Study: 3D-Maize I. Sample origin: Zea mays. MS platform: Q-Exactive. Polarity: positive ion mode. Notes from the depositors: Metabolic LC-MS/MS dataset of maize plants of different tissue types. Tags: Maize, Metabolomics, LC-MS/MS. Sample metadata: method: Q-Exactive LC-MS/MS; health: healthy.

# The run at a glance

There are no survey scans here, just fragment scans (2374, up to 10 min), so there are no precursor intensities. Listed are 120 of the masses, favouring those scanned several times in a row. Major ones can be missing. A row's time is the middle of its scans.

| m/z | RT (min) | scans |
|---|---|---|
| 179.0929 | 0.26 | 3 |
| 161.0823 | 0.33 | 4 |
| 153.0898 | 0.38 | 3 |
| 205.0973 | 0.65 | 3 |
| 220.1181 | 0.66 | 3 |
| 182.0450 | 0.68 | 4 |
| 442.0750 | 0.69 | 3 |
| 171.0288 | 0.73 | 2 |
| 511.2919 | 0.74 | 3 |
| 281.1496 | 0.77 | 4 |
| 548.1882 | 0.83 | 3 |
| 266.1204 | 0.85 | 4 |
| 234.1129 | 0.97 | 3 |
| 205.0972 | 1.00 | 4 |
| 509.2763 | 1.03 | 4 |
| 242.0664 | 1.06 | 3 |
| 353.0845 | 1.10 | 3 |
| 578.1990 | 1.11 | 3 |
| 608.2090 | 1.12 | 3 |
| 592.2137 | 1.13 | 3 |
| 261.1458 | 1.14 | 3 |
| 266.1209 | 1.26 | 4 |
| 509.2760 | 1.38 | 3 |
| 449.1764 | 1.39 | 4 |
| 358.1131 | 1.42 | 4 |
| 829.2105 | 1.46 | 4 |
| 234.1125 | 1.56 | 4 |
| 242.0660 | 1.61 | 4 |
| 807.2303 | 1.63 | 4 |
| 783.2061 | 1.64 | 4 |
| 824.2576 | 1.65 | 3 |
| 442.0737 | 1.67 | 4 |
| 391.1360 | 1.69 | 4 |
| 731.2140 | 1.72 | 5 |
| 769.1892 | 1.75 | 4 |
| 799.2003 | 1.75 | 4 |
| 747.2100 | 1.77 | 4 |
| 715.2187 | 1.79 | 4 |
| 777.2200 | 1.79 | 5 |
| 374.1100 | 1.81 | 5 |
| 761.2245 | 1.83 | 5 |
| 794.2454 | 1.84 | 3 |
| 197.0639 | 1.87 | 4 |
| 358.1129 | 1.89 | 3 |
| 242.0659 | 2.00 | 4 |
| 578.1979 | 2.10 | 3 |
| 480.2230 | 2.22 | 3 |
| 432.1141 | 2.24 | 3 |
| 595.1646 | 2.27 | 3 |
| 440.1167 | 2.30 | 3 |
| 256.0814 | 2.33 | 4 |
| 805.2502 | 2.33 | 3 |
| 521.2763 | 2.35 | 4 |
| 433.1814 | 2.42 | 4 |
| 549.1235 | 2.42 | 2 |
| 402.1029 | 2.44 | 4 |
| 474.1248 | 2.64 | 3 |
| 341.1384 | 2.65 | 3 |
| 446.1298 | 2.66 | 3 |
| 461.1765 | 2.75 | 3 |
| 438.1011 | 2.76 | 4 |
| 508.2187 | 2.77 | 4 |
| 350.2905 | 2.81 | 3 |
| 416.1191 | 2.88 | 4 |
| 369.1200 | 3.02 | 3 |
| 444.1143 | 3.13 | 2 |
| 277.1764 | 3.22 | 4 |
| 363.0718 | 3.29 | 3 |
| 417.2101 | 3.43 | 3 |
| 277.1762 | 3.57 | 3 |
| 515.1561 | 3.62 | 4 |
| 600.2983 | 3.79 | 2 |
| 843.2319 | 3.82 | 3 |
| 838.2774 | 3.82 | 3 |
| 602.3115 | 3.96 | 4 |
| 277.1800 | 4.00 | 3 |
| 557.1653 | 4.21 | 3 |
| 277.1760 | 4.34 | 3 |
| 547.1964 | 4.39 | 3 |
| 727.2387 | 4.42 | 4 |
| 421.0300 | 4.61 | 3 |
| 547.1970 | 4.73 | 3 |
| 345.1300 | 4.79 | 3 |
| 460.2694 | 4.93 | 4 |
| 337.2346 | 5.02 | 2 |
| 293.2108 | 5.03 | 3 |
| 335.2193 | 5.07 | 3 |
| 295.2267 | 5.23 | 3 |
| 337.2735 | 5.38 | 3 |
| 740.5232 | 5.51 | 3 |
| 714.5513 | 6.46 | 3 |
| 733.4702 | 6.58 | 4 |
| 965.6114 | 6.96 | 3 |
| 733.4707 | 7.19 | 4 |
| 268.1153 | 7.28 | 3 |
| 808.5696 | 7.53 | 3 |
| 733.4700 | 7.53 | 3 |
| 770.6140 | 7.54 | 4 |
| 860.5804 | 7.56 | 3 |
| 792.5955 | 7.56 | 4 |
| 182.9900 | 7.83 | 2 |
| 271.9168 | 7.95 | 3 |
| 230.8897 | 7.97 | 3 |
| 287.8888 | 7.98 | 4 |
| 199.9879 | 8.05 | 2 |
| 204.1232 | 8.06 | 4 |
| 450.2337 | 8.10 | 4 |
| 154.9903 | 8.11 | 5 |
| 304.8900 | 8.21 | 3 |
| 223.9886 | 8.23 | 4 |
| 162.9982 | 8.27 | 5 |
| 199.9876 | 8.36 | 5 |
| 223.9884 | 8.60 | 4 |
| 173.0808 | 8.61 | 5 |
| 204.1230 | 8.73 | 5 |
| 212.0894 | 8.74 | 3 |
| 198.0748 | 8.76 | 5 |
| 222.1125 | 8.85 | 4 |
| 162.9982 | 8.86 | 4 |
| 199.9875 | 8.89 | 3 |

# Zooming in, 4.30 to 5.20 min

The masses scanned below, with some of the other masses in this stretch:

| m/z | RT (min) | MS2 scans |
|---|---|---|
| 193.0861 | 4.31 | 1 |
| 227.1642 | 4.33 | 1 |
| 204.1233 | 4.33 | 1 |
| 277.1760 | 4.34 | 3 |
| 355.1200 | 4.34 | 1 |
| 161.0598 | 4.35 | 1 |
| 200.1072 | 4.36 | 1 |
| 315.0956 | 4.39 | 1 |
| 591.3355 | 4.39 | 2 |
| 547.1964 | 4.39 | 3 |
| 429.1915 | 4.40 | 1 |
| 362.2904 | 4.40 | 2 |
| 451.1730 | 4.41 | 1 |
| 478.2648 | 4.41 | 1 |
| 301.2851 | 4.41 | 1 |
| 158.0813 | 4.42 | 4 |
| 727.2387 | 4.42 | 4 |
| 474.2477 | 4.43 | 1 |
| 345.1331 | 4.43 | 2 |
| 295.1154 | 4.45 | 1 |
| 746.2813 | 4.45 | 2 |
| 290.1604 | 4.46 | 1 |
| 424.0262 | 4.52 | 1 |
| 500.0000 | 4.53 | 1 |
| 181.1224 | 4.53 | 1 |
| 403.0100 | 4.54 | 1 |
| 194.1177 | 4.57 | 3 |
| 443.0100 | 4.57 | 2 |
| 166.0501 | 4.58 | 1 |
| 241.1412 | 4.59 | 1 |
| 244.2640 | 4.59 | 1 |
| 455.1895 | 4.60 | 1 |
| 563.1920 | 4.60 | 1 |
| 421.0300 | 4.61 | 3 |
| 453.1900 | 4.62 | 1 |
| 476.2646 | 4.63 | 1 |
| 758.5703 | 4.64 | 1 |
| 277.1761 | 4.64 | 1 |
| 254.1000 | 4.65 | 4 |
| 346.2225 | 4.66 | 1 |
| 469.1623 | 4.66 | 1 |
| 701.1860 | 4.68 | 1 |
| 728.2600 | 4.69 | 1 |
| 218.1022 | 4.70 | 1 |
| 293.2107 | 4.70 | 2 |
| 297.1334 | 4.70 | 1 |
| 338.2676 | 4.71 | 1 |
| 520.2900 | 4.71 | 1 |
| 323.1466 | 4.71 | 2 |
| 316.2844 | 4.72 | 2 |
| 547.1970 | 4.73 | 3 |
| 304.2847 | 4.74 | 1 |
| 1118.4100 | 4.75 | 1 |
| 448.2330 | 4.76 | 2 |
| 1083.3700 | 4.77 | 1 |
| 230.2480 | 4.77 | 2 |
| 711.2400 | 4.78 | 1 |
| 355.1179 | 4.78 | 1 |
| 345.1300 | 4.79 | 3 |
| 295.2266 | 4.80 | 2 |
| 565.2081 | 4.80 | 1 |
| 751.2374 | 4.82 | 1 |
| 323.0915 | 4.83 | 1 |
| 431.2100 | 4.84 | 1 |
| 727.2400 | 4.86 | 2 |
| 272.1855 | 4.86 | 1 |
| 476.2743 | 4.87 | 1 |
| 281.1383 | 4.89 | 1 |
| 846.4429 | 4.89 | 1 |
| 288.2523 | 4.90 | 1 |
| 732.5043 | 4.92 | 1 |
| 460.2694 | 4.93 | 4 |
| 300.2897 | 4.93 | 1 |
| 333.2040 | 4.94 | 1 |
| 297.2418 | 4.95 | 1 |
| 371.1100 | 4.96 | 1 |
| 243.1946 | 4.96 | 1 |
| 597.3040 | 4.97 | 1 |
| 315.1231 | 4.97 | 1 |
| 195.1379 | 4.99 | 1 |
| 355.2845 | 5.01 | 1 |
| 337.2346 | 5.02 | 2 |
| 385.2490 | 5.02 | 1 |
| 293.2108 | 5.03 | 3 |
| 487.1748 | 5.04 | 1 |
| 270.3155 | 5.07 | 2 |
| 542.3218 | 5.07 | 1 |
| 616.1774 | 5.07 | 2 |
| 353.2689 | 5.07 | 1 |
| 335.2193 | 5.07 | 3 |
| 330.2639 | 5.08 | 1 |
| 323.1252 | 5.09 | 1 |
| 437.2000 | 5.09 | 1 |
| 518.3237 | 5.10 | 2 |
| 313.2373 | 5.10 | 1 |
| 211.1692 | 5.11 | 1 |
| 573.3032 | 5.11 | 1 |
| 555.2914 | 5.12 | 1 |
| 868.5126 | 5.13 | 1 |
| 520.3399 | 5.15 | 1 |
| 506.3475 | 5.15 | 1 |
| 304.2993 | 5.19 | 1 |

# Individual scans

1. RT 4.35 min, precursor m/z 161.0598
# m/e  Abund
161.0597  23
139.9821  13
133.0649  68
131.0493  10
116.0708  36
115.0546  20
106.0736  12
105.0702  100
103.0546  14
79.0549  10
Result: Composition C10H9O2+; not identified further. May be an in-source fragment. (p = 1.00).
Peak formulas, by exact mass:
  79.0549 C6H7+ (loss of C4H2O2)
  103.0546 C8H7+ (loss of C2H2O2)
  105.0702 C8H9+ (loss of C2O2)
  115.0546 C9H7+ (loss of CH2O2)
  131.0493 C9H7O+ (loss of CH2O)
  133.0649 C9H9O+ (loss of CO)
  161.0597 C10H9O2+ precursor

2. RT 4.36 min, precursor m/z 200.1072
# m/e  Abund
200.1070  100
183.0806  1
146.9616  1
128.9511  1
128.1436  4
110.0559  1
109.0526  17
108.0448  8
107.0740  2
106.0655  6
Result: Ion C13H14NO+, likely [M+H]+ of C13H13NO; structure open. (p = 0.99). Likely class: Benzene and substituted derivatives.
Candidates for C13H13NO [M+H]+, with the chance of each:
  p-(p-Toluidino)phenol, Cc1ccc(Nc2ccc(O)cc2)cc1 (0.16)
  4-(2-methylanilino)phenol, Cc1ccccc1Nc1ccc(O)cc1 (0.03)
  other (0.81)
Peak formulas, by exact mass:
  106.0655 C7H8N+ (loss of C6H6O)
  107.0740 C7H9N+•
  108.0448 C6H6NO+ (loss of C7H8)
  109.0526 C6H7NO+•
  183.0806 C13H11O+ (loss of NH3)
  200.1070 C13H14NO+ precursor

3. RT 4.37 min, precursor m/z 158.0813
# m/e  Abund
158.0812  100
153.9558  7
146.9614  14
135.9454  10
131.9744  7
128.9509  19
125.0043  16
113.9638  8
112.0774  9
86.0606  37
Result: Composition C7H12NO3+; not identified further. This ion alone may not settle the call.

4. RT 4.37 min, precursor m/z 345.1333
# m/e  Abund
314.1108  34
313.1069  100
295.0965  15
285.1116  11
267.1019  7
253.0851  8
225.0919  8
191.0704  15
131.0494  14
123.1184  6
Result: Composition C19H21O6+; not identified further. (p = 0.99).
Peak formulas, by exact mass:
  131.0494 C9H7O+
  191.0704 C11H11O3+
  225.0919 C15H13O2+
  267.1019 C17H15O3+ (loss of C2H6O3)
  285.1116 C17H17O4+ (loss of C2H4O2)
  295.0965 C18H15O4+
  313.1069 C18H17O5+ (loss of CH4O)

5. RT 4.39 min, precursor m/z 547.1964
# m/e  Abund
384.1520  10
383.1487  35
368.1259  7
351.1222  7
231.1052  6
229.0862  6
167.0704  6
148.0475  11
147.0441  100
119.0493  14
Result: Ion C31H31O9+, likely [M+H]+ of C31H30O9; structure open. (p = 0.75).
Peak formulas, by exact mass:
  119.0493 C8H7O+
  147.0441 C9H7O2+
  167.0704 C9H11O3+
  229.0862 C14H13O3+
  351.1222 C21H19O5+
  383.1487 C22H23O6+

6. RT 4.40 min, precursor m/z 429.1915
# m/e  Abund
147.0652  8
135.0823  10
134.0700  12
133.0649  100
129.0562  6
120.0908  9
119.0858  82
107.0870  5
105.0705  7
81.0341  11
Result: Best ion formula, uncertain: C24H29O7+. This scan alone may not settle the call. (p = 0.73).
Peak formulas, by exact mass:
  81.0341 C5H5O+
  105.0705 C8H9+
  119.0858 C9H11+
  133.0649 C9H9O+
  147.0652 C6H11O4+

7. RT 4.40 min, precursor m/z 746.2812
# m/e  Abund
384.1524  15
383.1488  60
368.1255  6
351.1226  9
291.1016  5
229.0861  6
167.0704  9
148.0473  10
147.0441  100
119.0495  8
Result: Ion C40H44NO13+, likely [M+NH4]+ of C40H40O13; structure open. (p = 0.99).
Peak formulas, by exact mass:
  119.0495 C8H7O+
  147.0441 C9H7O2+
  167.0704 C9H11O3+
  229.0861 C14H13O3+
  291.1016 C19H15O3+
  351.1226 C21H19O5+
  383.1488 C22H23O6+

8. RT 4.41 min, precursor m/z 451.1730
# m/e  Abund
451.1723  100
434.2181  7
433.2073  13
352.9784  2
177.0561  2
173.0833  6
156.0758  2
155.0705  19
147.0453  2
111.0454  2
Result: Best ion formula, uncertain: C24H28NaO7+. This ion alone may not settle the call.

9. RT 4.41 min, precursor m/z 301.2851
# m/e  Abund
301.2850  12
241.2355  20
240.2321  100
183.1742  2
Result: Likely lauramidopropyl dimethylamine oxide, CCCCCCCCCCCC(=O)NCCC[N+](C)(C)[O-] or a close isomer (C17H36N2O2, [M+H]+). (p = 0.76). Likely class: Fatty Acyls.
Peak formulas, by exact mass:
  240.2321 C15H30NO+ (loss of C2H7NO)
  301.2850 C17H37N2O2+ precursor

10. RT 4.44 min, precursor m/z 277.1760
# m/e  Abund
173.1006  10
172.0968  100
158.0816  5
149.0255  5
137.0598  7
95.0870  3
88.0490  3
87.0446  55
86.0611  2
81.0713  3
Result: Best ion formula, uncertain: C12H25N2O5+. (p = 0.90).
Peak formulas, by exact mass:
  87.0446 C4H7O2+
  137.0598 C8H9O2+
  158.0816 C7H12NO3+
  172.0968 C8H14NO3+

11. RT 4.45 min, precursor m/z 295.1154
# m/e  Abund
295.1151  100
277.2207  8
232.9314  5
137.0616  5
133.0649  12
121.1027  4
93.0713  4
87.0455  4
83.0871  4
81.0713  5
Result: Best ion formula, uncertain: C13H20NaO6+. This ion alone may not settle the call.

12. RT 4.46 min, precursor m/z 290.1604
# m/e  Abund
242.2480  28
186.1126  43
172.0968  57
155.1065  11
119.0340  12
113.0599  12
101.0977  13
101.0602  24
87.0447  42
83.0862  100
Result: Best ion formula, uncertain: C13H24NO6+. (p = 0.81).
Peak formulas, by exact mass:
  83.0862 C6H11+
  87.0447 C4H7O2+
  101.0602 C5H9O2+
  113.0599 C6H9O2+
  119.0340 C4H7O4+
  155.1065 C9H15O2+
  172.0968 C8H14NO3+
  186.1126 C9H16NO3+

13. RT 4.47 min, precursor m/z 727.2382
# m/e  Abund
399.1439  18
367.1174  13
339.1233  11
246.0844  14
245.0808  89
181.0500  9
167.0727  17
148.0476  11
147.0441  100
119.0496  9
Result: Ion C40H39O13+, likely [M+H]+ of C40H38O13; structure open. (p = 0.74).
Candidates for C40H38O13 [M+H]+, with the chance of each:
  COc1cc(C2OC(c3cc(OC)c(O)c(OC)c3)C(COC(=O)C=Cc3ccc(O)cc3)C2COC(=O)C=Cc2ccc(O)cc2)cc(C=O)c1O (0.10)
  other (0.90)
Peak formulas, by exact mass:
  119.0496 C8H7O+
  147.0441 C9H7O2+
  181.0500 C9H9O4+
  245.0808 C14H13O4+
  339.1233 C20H19O5+
  367.1174 C21H19O6+
  399.1439 C22H23O7+

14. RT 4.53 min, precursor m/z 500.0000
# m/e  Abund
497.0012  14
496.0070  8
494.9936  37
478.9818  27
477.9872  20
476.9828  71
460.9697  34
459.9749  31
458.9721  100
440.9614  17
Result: Likely inorganic or metal-containing ion. (p = 0.80)

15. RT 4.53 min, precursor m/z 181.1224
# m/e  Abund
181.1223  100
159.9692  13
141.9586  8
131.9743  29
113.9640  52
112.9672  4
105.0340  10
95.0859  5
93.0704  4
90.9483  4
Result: Composition C11H17O2+; not identified further. This scan alone may not settle the call. Some main peaks are unassigned, so the spectrum may be mixed.

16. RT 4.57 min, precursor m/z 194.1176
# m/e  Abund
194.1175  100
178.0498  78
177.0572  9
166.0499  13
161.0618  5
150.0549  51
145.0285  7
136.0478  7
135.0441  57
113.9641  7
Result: Best ion formula, uncertain: C11H16NO2+. (p = 0.52).
Peak formulas, by exact mass:
  135.0441 C8H7O2+ (loss of C3H9N)
  150.0549 C8H8NO2+ (loss of C3H8)
  194.1175 C11H16NO2+ precursor

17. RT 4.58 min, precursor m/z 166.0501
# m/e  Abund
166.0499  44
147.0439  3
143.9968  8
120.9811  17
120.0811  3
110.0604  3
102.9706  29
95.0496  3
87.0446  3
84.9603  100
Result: Probably not a sample metabolite as such: calcium adduct ion, CaC2H12N3O3+. (p = 0.59)

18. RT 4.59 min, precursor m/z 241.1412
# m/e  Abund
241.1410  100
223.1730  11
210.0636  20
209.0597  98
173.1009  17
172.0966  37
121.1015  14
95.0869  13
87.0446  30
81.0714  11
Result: Low-mass fragments fit 87.0446 C4H7O2+. Formula: undetermined. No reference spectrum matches.

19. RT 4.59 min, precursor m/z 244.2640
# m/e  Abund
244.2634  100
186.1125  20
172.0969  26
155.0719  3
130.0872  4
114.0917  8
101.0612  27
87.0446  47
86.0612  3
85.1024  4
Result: Formula: undetermined. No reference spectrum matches.

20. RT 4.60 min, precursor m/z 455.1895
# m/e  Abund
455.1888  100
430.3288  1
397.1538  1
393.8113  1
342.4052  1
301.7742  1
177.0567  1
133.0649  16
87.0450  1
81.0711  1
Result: Tentatively 1,4,7,14,17,20-hexaoxacyclohexacosane-8,13,21,26-tetrone, O=C1CCCCC(=O)OCCOCCOC(=O)CCCCC(=O)OCCOCCO1 (C20H32O10, [M+Na]+). This ion alone may not settle the call. (p = 0.61).
Peak formulas, by exact mass:
  87.0450 C4H7O2+
  133.0649 C9H9O+
  455.1888 C20H32NaO10+ precursor

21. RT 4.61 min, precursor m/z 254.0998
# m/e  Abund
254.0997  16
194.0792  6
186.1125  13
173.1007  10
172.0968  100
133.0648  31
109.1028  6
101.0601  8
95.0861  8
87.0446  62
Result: Tentatively 2-[acetyl(2-acetyloxyethyl)amino]ethyl acetate, CC(=O)OCCN(CCOC(C)=O)C(C)=O (C10H17NO5, [M+Na]+). (p = 0.61).
Candidates for C10H17NO5 [M+Na]+, with the chance of each:
  2-[acetyl(2-acetyloxyethyl)amino]ethyl acetate, CC(=O)OCCN(CCOC(C)=O)C(C)=O (0.61)
  other (0.39)
Peak formulas, by exact mass:
  87.0446 C4H7O2+
  95.0861 C7H11+
  101.0601 C5H9O2+
  133.0648 C9H9O+
  172.0968 C8H14NO3+ (loss of C2H3NaO2)
  186.1125 C9H16NO3+ (loss of CHNaO2)
  194.0792 C8H13NNaO3+ (loss of C2H4O2)
  254.0997 C10H17NNaO5+ precursor

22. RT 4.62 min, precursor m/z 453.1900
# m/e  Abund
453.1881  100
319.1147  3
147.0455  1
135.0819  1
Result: Best ion formula, uncertain: C24H30NaO7+. This scan alone may not settle the call. (p = 0.90).
Peak formulas, by exact mass:
  319.1147 C15H20NaO6+
  453.1881 C24H30NaO7+ precursor

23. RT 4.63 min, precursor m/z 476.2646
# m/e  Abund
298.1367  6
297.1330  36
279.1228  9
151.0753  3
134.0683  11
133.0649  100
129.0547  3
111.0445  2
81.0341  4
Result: Best ion formula, uncertain: C26H38NO7+. (p = 0.52).
Peak formulas, by exact mass:
  133.0649 C9H9O+
  279.1228 C15H19O5+
  297.1330 C15H21O6+

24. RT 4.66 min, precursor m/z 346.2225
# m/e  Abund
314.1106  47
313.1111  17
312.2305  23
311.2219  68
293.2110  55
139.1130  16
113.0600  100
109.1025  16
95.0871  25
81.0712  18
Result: Best ion formula, uncertain: C17H32NO6+. This scan alone may not settle the call. Some main peaks are unassigned, so the spectrum may be mixed.

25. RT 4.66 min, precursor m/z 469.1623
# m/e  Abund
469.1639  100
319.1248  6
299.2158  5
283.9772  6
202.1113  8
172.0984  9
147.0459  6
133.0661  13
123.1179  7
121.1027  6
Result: Composition C24H30KO7+; not identified further. This ion alone may not settle the call.

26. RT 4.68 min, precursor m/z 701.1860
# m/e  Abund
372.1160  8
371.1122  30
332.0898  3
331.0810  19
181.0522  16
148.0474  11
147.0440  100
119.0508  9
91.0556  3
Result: Best ion formula, uncertain: C37H33O14+. This scan alone may not settle the call. (p = 0.74).
Peak formulas, by exact mass:
  147.0440 C9H7O2+
  331.0810 C17H15O7+
  371.1122 C20H19O7+

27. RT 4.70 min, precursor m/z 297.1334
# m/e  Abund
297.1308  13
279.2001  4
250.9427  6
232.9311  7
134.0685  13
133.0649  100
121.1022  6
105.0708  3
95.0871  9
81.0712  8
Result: Ion C15H21O6+, likely [M+H]+ of C15H20O6; structure open. (p = 0.91).
Peak formulas, by exact mass:
  121.1022 C9H13+
  133.0649 C9H9O+
  297.1308 C15H21O6+ precursor

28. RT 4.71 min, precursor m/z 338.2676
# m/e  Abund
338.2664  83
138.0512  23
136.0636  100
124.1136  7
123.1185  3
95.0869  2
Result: Composition C18H37NNaO3+; not identified further. This ion alone may not settle the call.

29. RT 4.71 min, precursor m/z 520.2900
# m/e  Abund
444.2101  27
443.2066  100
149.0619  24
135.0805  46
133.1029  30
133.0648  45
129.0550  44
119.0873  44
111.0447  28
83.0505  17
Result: Low-mass fragments fit 129.0550 C6H9O3+, 111.0447 C6H7O2+. Formula: undetermined. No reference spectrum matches.

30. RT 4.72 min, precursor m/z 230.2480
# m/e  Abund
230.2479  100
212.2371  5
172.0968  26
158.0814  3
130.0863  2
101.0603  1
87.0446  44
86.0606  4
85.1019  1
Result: Best ion formula, uncertain: C14H32NO+. The call may need more than this one scan.

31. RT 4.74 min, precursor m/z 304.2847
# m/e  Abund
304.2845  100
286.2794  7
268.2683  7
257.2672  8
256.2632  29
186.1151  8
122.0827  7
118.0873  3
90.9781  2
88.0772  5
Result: Composition C17H38NO3+; not identified further.

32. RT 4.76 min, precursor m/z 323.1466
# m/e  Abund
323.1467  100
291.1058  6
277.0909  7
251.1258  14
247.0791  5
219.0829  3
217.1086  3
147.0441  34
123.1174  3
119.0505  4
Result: Best ion formula, uncertain: C15H24NaO6+. This scan alone may not settle the call. (p = 0.72).
Candidates for C15H24O6 [M+Na]+, with the chance of each:
  2-[2-(2-prop-2-enoyloxypropoxy)propoxy]propyl prop-2-enoate, C=CC(=O)OCC(C)OCC(C)OCC(C)OC(=O)C=C (0.13)
  other (0.87)
Peak formulas, by exact mass:
  123.1174 C9H15+
  147.0441 C9H7O2+
  217.1086 C10H17O5+
  251.1258 C12H20NaO4+ (loss of C3H4O2)
  323.1467 C15H24NaO6+ precursor

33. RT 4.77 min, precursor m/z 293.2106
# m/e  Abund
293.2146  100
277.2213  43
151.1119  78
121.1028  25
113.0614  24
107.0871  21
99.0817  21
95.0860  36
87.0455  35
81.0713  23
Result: Low-mass fragments fit 95.0860 C7H11+. Formula: undetermined. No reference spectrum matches.

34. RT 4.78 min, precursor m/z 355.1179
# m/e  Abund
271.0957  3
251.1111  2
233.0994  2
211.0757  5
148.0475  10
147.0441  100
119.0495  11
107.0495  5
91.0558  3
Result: Ion C20H19O6+, likely [M+H]+ of C20H18O6; structure open. (p = 0.86). Likely class: Cinnamic acids and derivatives.
Peak formulas, by exact mass:
  107.0495 C7H7O+
  119.0495 C8H7O+
  147.0441 C9H7O2+
  211.0757 C14H11O2+

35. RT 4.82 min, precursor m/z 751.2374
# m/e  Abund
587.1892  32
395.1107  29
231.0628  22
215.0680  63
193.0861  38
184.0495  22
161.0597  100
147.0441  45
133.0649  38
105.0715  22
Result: Ion C40H40NaO13+, likely [M+Na]+ of C40H40O13; structure open. (p = 0.94).
Peak formulas, by exact mass:
  133.0649 C9H9O+
  147.0441 C9H7O2+
  161.0597 C10H9O2+
  184.0495 C10H9NaO2+•
  193.0861 C11H13O3+
  215.0680 C11H12NaO3+
  231.0628 C11H12NaO4+
  395.1107 C20H20NaO7+
  587.1892 C31H32NaO10+

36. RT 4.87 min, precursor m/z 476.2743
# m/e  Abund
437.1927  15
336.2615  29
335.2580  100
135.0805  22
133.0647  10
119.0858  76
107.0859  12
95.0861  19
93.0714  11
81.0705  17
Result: [M+H]+ of LPE 18:3, C23H42NO7P. (p = 0.92).
Peak formulas, by exact mass:
  81.0705 C6H9+
  95.0861 C7H11+
  107.0859 C8H11+
  119.0858 C9H11+
  133.0647 C9H9O+
  135.0805 C9H11O+
  335.2580 C21H35O3+

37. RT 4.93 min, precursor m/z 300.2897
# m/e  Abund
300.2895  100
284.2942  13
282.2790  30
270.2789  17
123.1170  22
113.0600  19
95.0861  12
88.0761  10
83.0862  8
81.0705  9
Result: Composition C18H38NO2+; not identified further. (p = 1.00).
Peak formulas, by exact mass:
  81.0705 C6H9+
  83.0862 C6H11+
  95.0861 C7H11+
  113.0600 C6H9O2+
  123.1170 C9H15+
  270.2789 C17H36NO+ (loss of CH2O)
  282.2790 C18H36NO+ (loss of H2O)
  300.2895 C18H38NO2+ precursor

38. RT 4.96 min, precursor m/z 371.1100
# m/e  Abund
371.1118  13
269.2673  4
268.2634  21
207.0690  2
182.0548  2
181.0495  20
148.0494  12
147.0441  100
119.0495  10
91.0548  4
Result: Ion C20H19O7+, likely [M+H]+ of C20H18O7; structure open. (p = 0.74).
Candidates for C20H18O7 [M+H]+, with the chance of each:
  COc1cc(C=CC(=O)OC(=O)C=Cc2ccc(O)cc2)cc(OC)c1O (0.09)
  COc1cc(C=CC(=O)Oc2ccc(C=CC(=O)O)cc2)cc(OC)c1O (in silico) (0.05)
  COc1cc(C=CC(=O)O)cc(OC)c1OC(=O)C=Cc1ccc(O)cc1 (in silico) (0.03)
  other (0.83)
Peak formulas, by exact mass:
  119.0495 C8H7O+
  147.0441 C9H7O2+
  181.0495 C9H9O4+
  371.1118 C20H19O7+ precursor

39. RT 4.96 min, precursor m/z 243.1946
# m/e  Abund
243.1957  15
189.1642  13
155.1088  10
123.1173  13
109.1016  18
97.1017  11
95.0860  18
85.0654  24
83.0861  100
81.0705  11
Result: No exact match. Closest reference: Brassylic acid, O=C(O)CCCCCCCCCCCC(=O)O ([M+H-H2O]+ 227.1642), shifted by +16.0313 (+CH4). 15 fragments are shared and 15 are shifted. That gives C14H27O3+. The link is tentative.
Peak formulas, by exact mass:
  81.0705 C6H9+
  83.0861 C6H11+
  85.0654 C5H9O+
  95.0860 C7H11+
  97.1017 C7H13+
  109.1016 C8H13+
  123.1173 C9H15+
  189.1642 C14H21+ (loss of 3 H2O)
  243.1957 C14H27O3+ precursor

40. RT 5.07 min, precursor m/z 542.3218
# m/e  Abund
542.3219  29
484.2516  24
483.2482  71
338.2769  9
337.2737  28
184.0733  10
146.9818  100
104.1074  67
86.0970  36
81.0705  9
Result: Composition C26H50NNaO7P+; not identified further. (p = 0.98). Likely class: Glycerophospholipids.
Peak formulas, by exact mass:
  81.0705 C6H9+
  86.0970 C5H12N+
  104.1074 C5H14NO+
  146.9818 C2H5NaO4P+
  483.2482 C23H41NaO7P+ (loss of C3H9N)
  542.3219 C26H50NNaO7P+ precursor

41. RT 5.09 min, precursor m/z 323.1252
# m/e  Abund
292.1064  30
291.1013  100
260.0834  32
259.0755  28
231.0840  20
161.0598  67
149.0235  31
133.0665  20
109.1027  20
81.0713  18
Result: Formula: undetermined. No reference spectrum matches.

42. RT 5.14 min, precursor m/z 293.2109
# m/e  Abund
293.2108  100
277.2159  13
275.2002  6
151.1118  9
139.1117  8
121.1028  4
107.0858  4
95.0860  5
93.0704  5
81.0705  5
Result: Composition C18H29O3+; not identified further. (p = 1.00). Likely class: Fatty Acyls.
Peak formulas, by exact mass:
  81.0705 C6H9+
  93.0704 C7H9+
  95.0860 C7H11+
  107.0858 C8H11+
  139.1117 C9H15O+
  151.1118 C10H15O+
  275.2002 C18H27O2+ (loss of H2O)
  293.2108 C18H29O3+ precursor

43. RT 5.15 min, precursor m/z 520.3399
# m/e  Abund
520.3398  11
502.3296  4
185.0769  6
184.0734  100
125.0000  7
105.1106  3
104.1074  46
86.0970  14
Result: [M+H]+ of LPC 18:2, C26H50NO7P (rule-based lipid annotation).
Peak formulas, by exact mass:
  86.0970 C5H12N+
  104.1074 C5H14NO+
  125.0000 C2H6O4P+
  184.0734 C5H15NO4P+
  520.3398 C26H51NO7P+ precursor

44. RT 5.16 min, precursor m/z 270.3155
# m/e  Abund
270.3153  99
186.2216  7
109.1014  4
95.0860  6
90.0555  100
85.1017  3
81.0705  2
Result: Composition C18H40N+; not identified further. May be an in-source fragment. Some main peaks are unassigned, so the spectrum may be mixed.

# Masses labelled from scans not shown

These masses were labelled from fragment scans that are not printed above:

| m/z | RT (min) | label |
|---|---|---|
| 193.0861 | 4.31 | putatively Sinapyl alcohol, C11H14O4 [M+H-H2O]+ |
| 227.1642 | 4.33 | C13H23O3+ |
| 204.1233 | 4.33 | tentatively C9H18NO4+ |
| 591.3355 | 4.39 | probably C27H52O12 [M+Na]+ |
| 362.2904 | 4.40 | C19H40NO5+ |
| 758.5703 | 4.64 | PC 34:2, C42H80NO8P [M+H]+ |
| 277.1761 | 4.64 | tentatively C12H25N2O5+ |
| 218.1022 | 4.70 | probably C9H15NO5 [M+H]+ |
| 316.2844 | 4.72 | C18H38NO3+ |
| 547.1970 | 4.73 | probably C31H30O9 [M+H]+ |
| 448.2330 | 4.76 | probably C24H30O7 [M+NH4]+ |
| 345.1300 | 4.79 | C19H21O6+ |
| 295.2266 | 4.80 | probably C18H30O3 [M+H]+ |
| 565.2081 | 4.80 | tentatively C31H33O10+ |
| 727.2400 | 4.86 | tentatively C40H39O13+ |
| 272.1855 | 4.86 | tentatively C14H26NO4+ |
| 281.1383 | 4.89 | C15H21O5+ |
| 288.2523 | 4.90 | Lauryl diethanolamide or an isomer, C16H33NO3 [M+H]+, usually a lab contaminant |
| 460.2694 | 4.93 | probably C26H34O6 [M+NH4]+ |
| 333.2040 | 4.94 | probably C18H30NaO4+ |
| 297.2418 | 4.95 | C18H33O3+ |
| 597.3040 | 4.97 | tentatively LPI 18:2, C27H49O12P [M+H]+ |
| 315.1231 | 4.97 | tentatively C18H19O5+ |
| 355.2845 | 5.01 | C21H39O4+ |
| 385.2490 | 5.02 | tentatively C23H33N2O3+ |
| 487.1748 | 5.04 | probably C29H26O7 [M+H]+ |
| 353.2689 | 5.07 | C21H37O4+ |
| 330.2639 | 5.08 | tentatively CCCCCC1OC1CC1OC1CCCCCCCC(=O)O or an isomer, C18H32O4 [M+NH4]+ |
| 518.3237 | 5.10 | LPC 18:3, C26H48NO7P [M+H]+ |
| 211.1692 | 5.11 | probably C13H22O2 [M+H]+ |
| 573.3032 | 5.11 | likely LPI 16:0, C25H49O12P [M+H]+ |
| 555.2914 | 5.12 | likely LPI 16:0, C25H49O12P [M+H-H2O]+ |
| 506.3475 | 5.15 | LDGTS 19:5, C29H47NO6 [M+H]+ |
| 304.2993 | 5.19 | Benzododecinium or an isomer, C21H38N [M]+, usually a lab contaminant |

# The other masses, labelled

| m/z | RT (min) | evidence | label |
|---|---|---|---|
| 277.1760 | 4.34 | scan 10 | tentatively C12H25N2O5+ |
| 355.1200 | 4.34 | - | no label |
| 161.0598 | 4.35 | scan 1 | C10H9O2+ |
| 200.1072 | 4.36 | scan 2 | probably C13H13NO [M+H]+ |
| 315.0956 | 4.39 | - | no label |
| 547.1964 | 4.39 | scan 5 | probably C31H30O9 [M+H]+ |
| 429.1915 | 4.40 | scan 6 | tentatively C24H29O7+ |
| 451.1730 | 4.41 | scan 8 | tentatively C24H28NaO7+ |
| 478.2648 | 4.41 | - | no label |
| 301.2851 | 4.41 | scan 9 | likely lauramidopropyl dimethylamine oxide or an isomer, C17H36N2O2 [M+H]+, usually a lab contaminant |
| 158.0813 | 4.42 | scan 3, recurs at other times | probably C7H12NO3+ (perhaps background, or a peak's tail) |
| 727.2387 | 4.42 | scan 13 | probably C40H38O13 [M+H]+ |
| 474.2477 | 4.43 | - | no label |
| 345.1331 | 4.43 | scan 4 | C19H21O6+ |
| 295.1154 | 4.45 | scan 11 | tentatively C13H20NaO6+ |
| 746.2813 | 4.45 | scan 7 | probably C40H40O13 [M+NH4]+ |
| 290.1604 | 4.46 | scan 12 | tentatively C13H24NO6+ |
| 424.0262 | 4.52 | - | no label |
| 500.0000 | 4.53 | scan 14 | probably an inorganic or metal-containing ion |
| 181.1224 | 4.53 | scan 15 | probably C11H17O2+ (the spectrum may be mixed) |
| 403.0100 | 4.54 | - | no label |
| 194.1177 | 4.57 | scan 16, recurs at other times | tentatively C11H16NO2+ (perhaps background, or a peak's tail) |
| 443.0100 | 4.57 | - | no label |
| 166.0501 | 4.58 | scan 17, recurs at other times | probably a calcium adduct ion (perhaps background, or a peak's tail) |
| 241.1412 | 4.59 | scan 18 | no label |
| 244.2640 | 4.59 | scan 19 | no label |
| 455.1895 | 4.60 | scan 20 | tentatively 1,4,7,14,17,20-hexaoxacyclohexacosane-8,13,21,26-tetrone, C20H32O10 [M+Na]+, usually a lab contaminant |
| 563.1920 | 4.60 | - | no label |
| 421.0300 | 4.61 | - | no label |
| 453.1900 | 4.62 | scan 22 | tentatively C24H30NaO7+ |
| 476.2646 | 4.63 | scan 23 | tentatively C26H38NO7+ |
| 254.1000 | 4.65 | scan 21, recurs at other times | tentatively 2-[acetyl(2-acetyloxyethyl)amino]ethyl acetate, C10H17NO5 [M+Na]+, usually a lab contaminant (perhaps background, or a peak's tail) |
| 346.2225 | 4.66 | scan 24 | tentatively C17H32NO6+ (the spectrum may be mixed) |
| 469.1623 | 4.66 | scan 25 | probably C24H30KO7+ |
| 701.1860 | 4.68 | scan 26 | tentatively C37H33O14+ |
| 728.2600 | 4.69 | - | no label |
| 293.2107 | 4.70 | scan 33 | no label |
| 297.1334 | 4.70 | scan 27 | probably C15H20O6 [M+H]+ |
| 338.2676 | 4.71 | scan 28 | probably C18H37NNaO3+ |
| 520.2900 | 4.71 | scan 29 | no label |
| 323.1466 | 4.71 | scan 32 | tentatively C15H24NaO6+ |
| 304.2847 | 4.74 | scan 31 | probably C17H38NO3+ |
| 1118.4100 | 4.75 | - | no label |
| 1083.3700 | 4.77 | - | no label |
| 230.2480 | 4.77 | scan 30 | tentatively C14H32NO+ |
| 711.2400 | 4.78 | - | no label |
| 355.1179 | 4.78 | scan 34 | probably C20H18O6 [M+H]+ |
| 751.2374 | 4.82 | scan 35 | probably C40H40O13 [M+Na]+ |
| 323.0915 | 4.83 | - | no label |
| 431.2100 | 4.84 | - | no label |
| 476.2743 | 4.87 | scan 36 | LPE 18:3, C23H42NO7P [M+H]+ |
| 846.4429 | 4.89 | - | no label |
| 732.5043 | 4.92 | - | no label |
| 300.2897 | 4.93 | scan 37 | C18H38NO2+ |
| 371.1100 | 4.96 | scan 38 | probably C20H18O7 [M+H]+ |
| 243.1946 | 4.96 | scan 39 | C14H27O3+ |
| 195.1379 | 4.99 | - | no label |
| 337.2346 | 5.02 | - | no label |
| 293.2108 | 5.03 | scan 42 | C18H29O3+ |
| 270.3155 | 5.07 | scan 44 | probably C18H40N+ (the spectrum may be mixed) |
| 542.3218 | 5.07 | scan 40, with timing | probably [M+Na]+ of the molecule that gives 520.3399 (LPC 18:2) |
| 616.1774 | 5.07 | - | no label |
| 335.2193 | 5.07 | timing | probably [M+Na]+ of the molecule that gives 330.2639 (tentatively CCCCCC1OC1CC1OC1CCCCCCCC(=O)O or an isomer) |
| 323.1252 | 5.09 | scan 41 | no label |
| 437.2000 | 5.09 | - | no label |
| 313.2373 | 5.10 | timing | probably [M+H]+ of the molecule that gives 330.2639 (tentatively CCCCCC1OC1CC1OC1CCCCCCCC(=O)O or an isomer) |
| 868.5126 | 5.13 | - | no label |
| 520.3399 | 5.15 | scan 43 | LPC 18:2, C26H50NO7P [M+H]+ |

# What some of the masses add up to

- At 5.08 min, 3 masses probably come from one molecule, tentatively CCCCCC1OC1CC1OC1CCCCCCCC(=O)O or an isomer (C18H32O4): 330.2639 [M+NH4]+, 313.2373 [M+H]+ and 335.2193 [M+Na]+.
- At 5.15 min, 2 masses probably come from one molecule, LPC 18:2 (C26H50NO7P): 520.3399 [M+H]+ and 542.3218 [M+Na]+.